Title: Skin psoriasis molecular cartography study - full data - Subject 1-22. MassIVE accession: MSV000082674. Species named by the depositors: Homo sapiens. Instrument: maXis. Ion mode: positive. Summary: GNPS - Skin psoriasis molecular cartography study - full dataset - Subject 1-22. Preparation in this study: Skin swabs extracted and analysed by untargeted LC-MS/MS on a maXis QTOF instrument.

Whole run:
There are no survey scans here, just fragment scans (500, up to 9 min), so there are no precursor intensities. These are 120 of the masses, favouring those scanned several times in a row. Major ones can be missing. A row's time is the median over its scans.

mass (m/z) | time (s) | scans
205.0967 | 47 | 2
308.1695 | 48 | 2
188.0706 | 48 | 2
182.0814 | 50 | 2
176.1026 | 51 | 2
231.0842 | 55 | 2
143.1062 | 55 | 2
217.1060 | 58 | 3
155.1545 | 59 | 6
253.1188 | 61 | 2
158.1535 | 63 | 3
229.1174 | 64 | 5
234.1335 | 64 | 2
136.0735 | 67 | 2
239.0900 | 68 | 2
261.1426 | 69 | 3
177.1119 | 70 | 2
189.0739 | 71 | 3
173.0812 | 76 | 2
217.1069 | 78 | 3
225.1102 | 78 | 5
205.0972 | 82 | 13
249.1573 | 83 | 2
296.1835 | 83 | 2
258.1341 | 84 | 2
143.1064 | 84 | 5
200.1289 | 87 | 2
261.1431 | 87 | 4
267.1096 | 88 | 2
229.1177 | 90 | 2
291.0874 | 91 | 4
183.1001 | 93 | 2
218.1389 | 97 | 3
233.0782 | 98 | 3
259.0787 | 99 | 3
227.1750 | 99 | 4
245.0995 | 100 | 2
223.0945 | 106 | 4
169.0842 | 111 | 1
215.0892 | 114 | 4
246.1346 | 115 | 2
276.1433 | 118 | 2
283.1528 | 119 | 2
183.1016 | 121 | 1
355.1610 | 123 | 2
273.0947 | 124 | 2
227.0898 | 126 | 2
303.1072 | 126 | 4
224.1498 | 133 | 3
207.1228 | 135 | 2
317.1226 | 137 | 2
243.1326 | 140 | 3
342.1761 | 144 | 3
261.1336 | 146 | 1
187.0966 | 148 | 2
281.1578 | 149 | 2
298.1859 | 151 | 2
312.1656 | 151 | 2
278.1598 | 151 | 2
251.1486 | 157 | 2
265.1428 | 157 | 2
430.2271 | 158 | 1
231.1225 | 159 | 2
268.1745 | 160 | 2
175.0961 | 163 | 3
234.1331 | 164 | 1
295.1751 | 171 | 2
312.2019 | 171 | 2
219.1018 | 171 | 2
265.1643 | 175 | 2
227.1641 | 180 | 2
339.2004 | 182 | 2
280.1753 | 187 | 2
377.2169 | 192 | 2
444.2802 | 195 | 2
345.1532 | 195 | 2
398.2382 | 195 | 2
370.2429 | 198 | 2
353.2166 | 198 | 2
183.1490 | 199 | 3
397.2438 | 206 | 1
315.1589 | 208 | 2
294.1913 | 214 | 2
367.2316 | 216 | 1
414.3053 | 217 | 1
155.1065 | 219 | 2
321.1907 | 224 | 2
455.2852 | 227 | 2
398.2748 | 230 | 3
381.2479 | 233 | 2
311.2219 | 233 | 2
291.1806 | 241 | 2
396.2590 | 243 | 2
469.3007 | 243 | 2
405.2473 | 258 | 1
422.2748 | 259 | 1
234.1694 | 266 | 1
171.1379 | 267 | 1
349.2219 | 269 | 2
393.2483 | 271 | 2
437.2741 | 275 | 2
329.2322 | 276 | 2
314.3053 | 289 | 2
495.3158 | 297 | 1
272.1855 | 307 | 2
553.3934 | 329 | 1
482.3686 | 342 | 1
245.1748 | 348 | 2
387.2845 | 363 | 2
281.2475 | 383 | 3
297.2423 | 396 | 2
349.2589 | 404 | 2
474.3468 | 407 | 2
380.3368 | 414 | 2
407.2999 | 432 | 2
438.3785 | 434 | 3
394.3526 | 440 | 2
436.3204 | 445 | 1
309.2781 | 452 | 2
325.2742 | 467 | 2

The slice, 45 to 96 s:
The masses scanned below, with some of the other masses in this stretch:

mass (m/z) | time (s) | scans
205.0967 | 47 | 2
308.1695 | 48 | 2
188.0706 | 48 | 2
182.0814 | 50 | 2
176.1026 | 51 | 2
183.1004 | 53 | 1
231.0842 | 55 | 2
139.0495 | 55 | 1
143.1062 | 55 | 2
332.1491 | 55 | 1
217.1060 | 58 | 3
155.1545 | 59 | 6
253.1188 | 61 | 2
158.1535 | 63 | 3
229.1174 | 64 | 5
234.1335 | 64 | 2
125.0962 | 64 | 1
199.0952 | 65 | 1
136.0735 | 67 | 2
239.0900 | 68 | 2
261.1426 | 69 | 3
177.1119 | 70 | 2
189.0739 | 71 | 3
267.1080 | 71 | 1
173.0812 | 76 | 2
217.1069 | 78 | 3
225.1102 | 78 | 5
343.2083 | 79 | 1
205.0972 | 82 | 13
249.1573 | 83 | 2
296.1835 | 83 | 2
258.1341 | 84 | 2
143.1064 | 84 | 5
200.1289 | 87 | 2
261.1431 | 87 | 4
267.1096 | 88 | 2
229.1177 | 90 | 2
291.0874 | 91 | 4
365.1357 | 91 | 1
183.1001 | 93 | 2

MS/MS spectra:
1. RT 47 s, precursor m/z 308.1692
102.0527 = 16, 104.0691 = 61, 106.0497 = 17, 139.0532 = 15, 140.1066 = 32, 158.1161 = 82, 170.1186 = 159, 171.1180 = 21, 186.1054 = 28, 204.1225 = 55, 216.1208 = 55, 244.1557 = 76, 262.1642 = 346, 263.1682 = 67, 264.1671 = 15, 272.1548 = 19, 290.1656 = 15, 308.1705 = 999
Mass differences fit CH2O2 to 262.1642. Ranked ion formulas (unconfirmed): C13H26NO7+ 0.77; C17H26NO2S+ 0.12. Under C13H26NO7+: assigned product ions: 262.1642 C12H24NO5+, 244.1557 C12H22NO4+, 204.1225 C9H18NO4+, 170.1186 C9H16NO2+, 140.1066 C8H14NO+, 139.0532 C11H7+, 106.0497 C3H8NO3+.

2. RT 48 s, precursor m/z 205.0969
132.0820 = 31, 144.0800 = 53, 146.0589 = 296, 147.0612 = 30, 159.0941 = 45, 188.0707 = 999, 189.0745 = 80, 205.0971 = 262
Tryptophan, C11H12N2O2, [M+H]+, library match (level 2). SMILES NC(Cc1c[nH]c2ccccc12)C(=O)O Alternative with the same formula: O=C(O)CNCc1c[nH]c2ccccc12. Belongs to Organoheterocyclic compounds / Indoles and derivatives.
Peak formulas, by exact mass:
- 205.0971 C11H13N2O2+ precursor
- 188.0707 C11H10NO2+ (loss of NH3)
- 146.0589 C9H8NO+ (loss of C2H5NO)
- 144.0800 C10H10N+ (loss of CH3NO2)

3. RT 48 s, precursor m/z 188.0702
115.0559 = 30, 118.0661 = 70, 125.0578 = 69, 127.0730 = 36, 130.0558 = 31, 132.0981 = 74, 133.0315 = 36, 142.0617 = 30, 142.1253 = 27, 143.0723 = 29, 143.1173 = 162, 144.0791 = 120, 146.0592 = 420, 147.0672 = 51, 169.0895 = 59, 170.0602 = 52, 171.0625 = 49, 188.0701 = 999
Appears at about the same time as scan 2, and the two masses fit one molecule, C11H12N2O2, as [M+H]+ there and [M+H-NH3]+ here. The ion is then C11H10NO2+.
Peak formulas, by exact mass:
- 188.0701 C11H10NO2+ precursor
- 170.0602 C11H8NO+ (loss of H2O)
- 147.0672 C9H9NO+•
- 146.0592 C9H8NO+ (loss of C2H2O)
- 118.0661 C8H8N+ (loss of C3H2O2)

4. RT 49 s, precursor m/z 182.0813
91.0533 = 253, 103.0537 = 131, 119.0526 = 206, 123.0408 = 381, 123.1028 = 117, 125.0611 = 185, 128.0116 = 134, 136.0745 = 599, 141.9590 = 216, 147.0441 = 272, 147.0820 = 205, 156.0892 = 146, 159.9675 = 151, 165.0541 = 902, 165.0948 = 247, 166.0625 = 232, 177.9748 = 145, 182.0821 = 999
Likely formula C9H11NO3 ([M+H]+, ion C9H12NO3+).

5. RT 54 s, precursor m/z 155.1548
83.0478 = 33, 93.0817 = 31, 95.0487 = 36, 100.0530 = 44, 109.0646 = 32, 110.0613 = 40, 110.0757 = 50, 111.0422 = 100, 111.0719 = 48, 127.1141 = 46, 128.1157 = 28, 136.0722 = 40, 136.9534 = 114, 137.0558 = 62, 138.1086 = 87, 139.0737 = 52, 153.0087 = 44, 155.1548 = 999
No confident match or formula.

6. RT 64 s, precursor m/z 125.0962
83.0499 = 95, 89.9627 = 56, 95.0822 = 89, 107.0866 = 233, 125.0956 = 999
Likely formula C8H12O ([M+H]+, ion C8H13O+). (p = 0.91).
Possible structures for C8H12O [M+H]+ (probability):
- 7% octa-1,3,7-trien-3-ol, C=CCCC=C(O)C=C
- 3% 4-ethenyl-2-methyl-3-methylideneoxolane, C=CC1COC(C)C1=C
- 90% something else
Peak formulas, by exact mass:
- 125.0956 C8H13O+ precursor
- 107.0866 C8H11+ (loss of H2O)
- 83.0499 C5H7O+ (loss of C3H6)

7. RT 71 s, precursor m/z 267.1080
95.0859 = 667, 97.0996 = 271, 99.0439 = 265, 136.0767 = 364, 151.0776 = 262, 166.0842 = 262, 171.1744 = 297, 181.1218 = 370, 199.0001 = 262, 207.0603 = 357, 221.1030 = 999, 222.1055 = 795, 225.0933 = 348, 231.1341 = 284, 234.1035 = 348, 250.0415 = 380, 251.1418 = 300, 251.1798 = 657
Mass differences fit CH2O2 to 221.1030. Low-mass fragments fit 136.0767 C8H10NO+. Commonly read as 136.0767 (tyrosine immonium), though other structures fit.

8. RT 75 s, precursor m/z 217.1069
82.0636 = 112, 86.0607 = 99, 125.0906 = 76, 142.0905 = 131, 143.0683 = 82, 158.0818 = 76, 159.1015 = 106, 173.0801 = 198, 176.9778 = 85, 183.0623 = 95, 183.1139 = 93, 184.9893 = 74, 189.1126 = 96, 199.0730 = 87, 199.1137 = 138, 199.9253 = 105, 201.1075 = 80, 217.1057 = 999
Best ion formula, uncertain: C10H17O5+. The call may need more than this one scan.

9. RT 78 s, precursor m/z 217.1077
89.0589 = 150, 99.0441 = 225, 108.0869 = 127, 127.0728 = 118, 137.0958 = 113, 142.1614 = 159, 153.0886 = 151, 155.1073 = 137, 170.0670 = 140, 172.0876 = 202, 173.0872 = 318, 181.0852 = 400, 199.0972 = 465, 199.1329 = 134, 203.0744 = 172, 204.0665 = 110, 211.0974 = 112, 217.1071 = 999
Mass differences fit H2O to 199.0972. Low-mass fragments fit 155.1073 C9H15O2+, 89.0589 C4H9O2+. Commonly read as 89.0589 (polyethylene glycol unit), though other structures fit.

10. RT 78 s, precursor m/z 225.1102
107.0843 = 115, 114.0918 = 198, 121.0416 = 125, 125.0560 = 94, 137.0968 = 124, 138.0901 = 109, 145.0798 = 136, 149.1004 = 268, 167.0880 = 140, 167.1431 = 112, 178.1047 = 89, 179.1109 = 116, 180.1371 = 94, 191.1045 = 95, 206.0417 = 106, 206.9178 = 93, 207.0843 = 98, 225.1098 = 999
Low-mass fragments fit 114.0918 C6H12NO+.

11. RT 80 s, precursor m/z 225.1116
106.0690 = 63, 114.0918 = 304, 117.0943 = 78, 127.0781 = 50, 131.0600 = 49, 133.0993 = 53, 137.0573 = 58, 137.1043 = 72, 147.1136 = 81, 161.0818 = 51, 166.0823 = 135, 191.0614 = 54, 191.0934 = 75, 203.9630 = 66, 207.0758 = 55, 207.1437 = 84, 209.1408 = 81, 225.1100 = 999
Low-mass fragments fit 131.0600 C8H7N2+, 114.0918 C6H12NO+.

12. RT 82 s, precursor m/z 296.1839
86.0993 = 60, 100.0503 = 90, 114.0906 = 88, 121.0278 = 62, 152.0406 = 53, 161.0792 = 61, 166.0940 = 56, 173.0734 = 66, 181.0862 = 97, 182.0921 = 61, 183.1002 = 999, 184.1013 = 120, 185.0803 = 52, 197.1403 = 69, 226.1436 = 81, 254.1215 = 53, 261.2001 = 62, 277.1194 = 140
Ranked ion formulas (unconfirmed): C16H26NO4+ 0.25.

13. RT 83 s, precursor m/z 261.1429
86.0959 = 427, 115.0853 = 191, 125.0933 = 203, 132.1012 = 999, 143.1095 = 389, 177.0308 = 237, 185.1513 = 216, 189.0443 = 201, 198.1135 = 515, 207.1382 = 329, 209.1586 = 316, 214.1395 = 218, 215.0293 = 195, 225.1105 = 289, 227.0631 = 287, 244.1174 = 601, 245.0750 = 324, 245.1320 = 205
Mass differences fit NH3 to 244.1174, C5H7NO3 to 132.1012, C6H10O4 to 115.0853. Low-mass fragments fit 115.0853 C5H11N2O+, 86.0959 C5H12N+. Commonly read as 86.0959 (leucine or isoleucine immonium), though other structures fit. Ranked ion formulas (unconfirmed): C11H21N2O5+ 0.32.

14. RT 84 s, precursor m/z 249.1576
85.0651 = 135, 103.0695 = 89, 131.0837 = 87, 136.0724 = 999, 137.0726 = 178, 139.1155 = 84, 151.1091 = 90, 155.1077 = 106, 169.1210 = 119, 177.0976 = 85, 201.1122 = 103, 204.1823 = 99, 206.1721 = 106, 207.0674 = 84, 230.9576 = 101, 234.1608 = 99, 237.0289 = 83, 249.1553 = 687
Ion formula C12H22N2NaO2+; adduct and structure open. This ion alone may not settle the call. (p = 0.97).
Peak formulas, by exact mass:
- 249.1553 C12H22N2NaO2+ precursor
- 155.1077 C9H15O2+ (loss of C3H7N2Na)
- 151.1091 C8H16NaO+ (loss of C4H6N2O)
- 136.0724 C6H11NNaO+
- 85.0651 C5H9O+

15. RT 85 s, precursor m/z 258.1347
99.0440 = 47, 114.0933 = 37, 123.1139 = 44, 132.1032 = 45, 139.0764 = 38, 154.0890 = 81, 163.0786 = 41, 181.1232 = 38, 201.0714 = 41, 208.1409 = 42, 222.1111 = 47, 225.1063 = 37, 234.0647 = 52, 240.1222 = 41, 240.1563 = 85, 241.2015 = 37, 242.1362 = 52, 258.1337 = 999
Low-mass fragments fit 139.0764 C8H11O2+.

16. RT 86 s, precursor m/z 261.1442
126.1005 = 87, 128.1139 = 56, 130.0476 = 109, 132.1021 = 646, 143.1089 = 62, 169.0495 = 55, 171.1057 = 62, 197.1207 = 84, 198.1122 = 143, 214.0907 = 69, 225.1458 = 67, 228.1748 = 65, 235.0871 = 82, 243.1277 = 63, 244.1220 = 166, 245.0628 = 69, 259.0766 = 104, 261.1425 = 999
Likely formula C11H20N2O5 ([M+H]+, ion C11H21N2O5+).

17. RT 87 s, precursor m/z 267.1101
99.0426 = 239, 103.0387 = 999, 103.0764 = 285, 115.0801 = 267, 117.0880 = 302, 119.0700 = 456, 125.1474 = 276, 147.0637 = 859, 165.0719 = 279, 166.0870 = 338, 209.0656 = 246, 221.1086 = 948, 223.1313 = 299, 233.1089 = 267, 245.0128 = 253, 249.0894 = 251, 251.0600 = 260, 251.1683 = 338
Low-mass fragments fit 119.0700 C5H11O3+, 103.0764 C5H11O2+, 103.0387 C4H7O3+.

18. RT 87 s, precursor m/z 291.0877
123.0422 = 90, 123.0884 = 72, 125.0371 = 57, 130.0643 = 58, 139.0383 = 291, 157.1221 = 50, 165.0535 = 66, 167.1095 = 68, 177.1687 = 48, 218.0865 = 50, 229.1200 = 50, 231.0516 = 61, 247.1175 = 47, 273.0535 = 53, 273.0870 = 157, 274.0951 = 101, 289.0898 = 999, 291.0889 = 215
Ion formula C15H15O6+; adduct and structure open. A better scan would help confirm this. Much of the strong signal is not assigned to this ion.

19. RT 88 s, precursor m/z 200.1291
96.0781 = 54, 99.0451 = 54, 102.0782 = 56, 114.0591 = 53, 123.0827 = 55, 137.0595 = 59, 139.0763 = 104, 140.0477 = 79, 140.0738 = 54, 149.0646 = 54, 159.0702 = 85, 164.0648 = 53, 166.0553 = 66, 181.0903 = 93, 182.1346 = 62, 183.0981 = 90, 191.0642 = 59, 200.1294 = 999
Best ion formula, uncertain: C10H18NO3+.

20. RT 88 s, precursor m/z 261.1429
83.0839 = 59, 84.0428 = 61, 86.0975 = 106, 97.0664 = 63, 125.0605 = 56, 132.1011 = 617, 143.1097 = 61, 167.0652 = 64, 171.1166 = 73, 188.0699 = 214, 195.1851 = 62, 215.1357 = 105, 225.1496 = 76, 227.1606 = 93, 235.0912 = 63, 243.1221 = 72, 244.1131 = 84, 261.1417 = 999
Mass differences fit C5H7NO3 to 132.1011. Low-mass fragments fit 171.1166 C13H15+, 86.0975 C5H12N+. Commonly read as 86.0975 (leucine or isoleucine immonium), though other structures fit.

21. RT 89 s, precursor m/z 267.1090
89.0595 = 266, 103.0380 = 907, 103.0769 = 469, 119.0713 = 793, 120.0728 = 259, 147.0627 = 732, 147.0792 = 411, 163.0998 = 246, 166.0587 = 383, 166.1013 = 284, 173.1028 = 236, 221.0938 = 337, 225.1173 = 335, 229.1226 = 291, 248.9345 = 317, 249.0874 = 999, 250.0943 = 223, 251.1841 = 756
Low-mass fragments fit 103.0380 C4H7O3+, 89.0595 C4H9O2+. Commonly read as 89.0595 (polyethylene glycol unit), though other structures fit.

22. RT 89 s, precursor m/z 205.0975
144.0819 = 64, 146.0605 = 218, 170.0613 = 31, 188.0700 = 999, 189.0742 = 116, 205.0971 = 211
[M+H]+ of C11H12N2O2, probably Tryptophan, NC(Cc1c[nH]c2ccccc12)C(=O)O. (p = 0.83). Likely class: Indoles and derivatives.
Possible structures for C11H12N2O2 [M+H]+ (probability):
- 83% Tryptophan, NC(Cc1c[nH]c2ccccc12)C(=O)O
- 17% something else
Peak formulas, by exact mass:
- 205.0971 C11H13N2O2+ precursor
- 188.0700 C11H10NO2+ (loss of NH3)
- 146.0605 C9H8NO+ (loss of C2H5NO)

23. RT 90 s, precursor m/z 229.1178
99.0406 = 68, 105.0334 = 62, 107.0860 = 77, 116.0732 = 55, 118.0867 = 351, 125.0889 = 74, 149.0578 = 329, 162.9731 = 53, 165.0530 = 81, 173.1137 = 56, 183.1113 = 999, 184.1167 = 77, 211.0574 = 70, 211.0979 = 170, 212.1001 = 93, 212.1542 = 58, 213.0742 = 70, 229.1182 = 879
Likely formula C10H16N2O4 ([M+H]+, ion C10H17N2O4+). (p = 0.84). Likely class: Carboxylic acids and derivatives.
Possible structures for C10H16N2O4 [M+H]+ (probability):
- 18% Pyroglutamylvaline, CC(C)C(NC(=O)C1CCC(=O)N1)C(=O)O
- 82% something else
Peak formulas, by exact mass:
- 229.1182 C10H17N2O4+ precursor
- 183.1113 C9H15N2O2+ (loss of CH2O2)
- 118.0867 C5H12NO2+
- 107.0860 C8H11+
- 105.0334 C7H5O+

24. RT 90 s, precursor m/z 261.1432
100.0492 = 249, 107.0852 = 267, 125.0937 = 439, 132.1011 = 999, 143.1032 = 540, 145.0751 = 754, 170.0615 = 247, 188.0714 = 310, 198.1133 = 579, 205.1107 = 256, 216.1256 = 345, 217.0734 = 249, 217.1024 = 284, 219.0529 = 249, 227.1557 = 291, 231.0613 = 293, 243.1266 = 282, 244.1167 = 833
Mass differences fit NH3 to 244.1167, H2S to 227.1557, C5H7NO3 to 132.1011. Low-mass fragments fit 107.0852 C8H11+. Ranked ion formulas (unconfirmed): C11H21N2O5+ 0.48.

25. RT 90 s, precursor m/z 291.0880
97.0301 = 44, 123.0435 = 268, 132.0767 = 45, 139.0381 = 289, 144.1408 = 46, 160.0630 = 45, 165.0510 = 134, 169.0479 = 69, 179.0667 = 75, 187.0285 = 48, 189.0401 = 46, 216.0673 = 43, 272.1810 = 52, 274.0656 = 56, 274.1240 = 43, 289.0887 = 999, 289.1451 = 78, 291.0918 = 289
Ion formula C15H15O6+; adduct and structure open. A better scan would help confirm this. Much of the strong signal is not assigned to this ion.

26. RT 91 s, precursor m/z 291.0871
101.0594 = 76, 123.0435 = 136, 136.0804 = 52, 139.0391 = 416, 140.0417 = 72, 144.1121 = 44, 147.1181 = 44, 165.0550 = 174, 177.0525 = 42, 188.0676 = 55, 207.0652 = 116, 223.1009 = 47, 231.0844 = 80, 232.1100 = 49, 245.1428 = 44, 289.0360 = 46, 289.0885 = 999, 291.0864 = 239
Ion formula C15H15O6+; adduct and structure open.

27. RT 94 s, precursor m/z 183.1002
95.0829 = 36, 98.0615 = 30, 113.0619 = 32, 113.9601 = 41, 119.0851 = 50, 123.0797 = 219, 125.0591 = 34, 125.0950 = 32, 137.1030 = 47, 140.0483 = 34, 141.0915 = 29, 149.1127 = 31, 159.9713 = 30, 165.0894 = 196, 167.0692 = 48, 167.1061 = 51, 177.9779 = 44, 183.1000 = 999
Best ion formula, uncertain: C10H15O3+.

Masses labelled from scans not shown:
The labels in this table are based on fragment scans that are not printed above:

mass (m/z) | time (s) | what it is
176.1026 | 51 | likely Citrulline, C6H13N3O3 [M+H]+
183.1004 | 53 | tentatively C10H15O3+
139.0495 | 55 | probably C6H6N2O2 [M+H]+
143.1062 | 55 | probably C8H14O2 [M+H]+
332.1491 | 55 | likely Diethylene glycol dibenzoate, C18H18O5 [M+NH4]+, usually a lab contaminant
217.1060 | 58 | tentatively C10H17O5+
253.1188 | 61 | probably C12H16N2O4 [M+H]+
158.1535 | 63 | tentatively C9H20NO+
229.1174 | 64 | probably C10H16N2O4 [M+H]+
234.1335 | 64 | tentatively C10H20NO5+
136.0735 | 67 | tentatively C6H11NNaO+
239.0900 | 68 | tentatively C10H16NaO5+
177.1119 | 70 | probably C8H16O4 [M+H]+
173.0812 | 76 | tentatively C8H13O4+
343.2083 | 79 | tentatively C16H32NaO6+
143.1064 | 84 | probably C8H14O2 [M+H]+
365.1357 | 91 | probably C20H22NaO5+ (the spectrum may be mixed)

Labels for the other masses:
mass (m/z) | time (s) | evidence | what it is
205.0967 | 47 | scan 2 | putatively Tryptophan or an isomer, C11H12N2O2 [M+H]+
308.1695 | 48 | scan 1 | unassigned
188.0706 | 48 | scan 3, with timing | probably [M+H-NH3]+ of the molecule that gives 205.0967 (putatively Tryptophan or an isomer)
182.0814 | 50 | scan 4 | probably C9H11NO3 [M+H]+
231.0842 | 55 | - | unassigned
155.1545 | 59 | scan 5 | unassigned
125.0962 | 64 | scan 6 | probably C8H12O [M+H]+
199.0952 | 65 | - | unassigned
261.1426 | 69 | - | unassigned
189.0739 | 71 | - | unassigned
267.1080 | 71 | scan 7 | unassigned
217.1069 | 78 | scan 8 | tentatively C10H17O5+
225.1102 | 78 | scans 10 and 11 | unassigned
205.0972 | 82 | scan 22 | likely Tryptophan, C11H12N2O2 [M+H]+
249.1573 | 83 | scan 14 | probably C12H22N2NaO2+
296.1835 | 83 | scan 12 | unassigned
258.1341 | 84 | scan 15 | unassigned
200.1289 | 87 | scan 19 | tentatively C10H18NO3+
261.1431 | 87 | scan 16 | probably C11H20N2O5 [M+H]+
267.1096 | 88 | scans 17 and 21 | unassigned
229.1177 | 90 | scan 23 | probably C10H16N2O4 [M+H]+
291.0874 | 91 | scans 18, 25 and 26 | probably C15H15O6+ (the spectrum may be mixed)
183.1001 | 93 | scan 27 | tentatively C10H15O3+

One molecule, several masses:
- At 47 s, 2 masses probably come from one molecule, putatively Tryptophan or an isomer (C11H12N2O2): 205.0967 [M+H]+ and 188.0706 [M+H-NH3]+.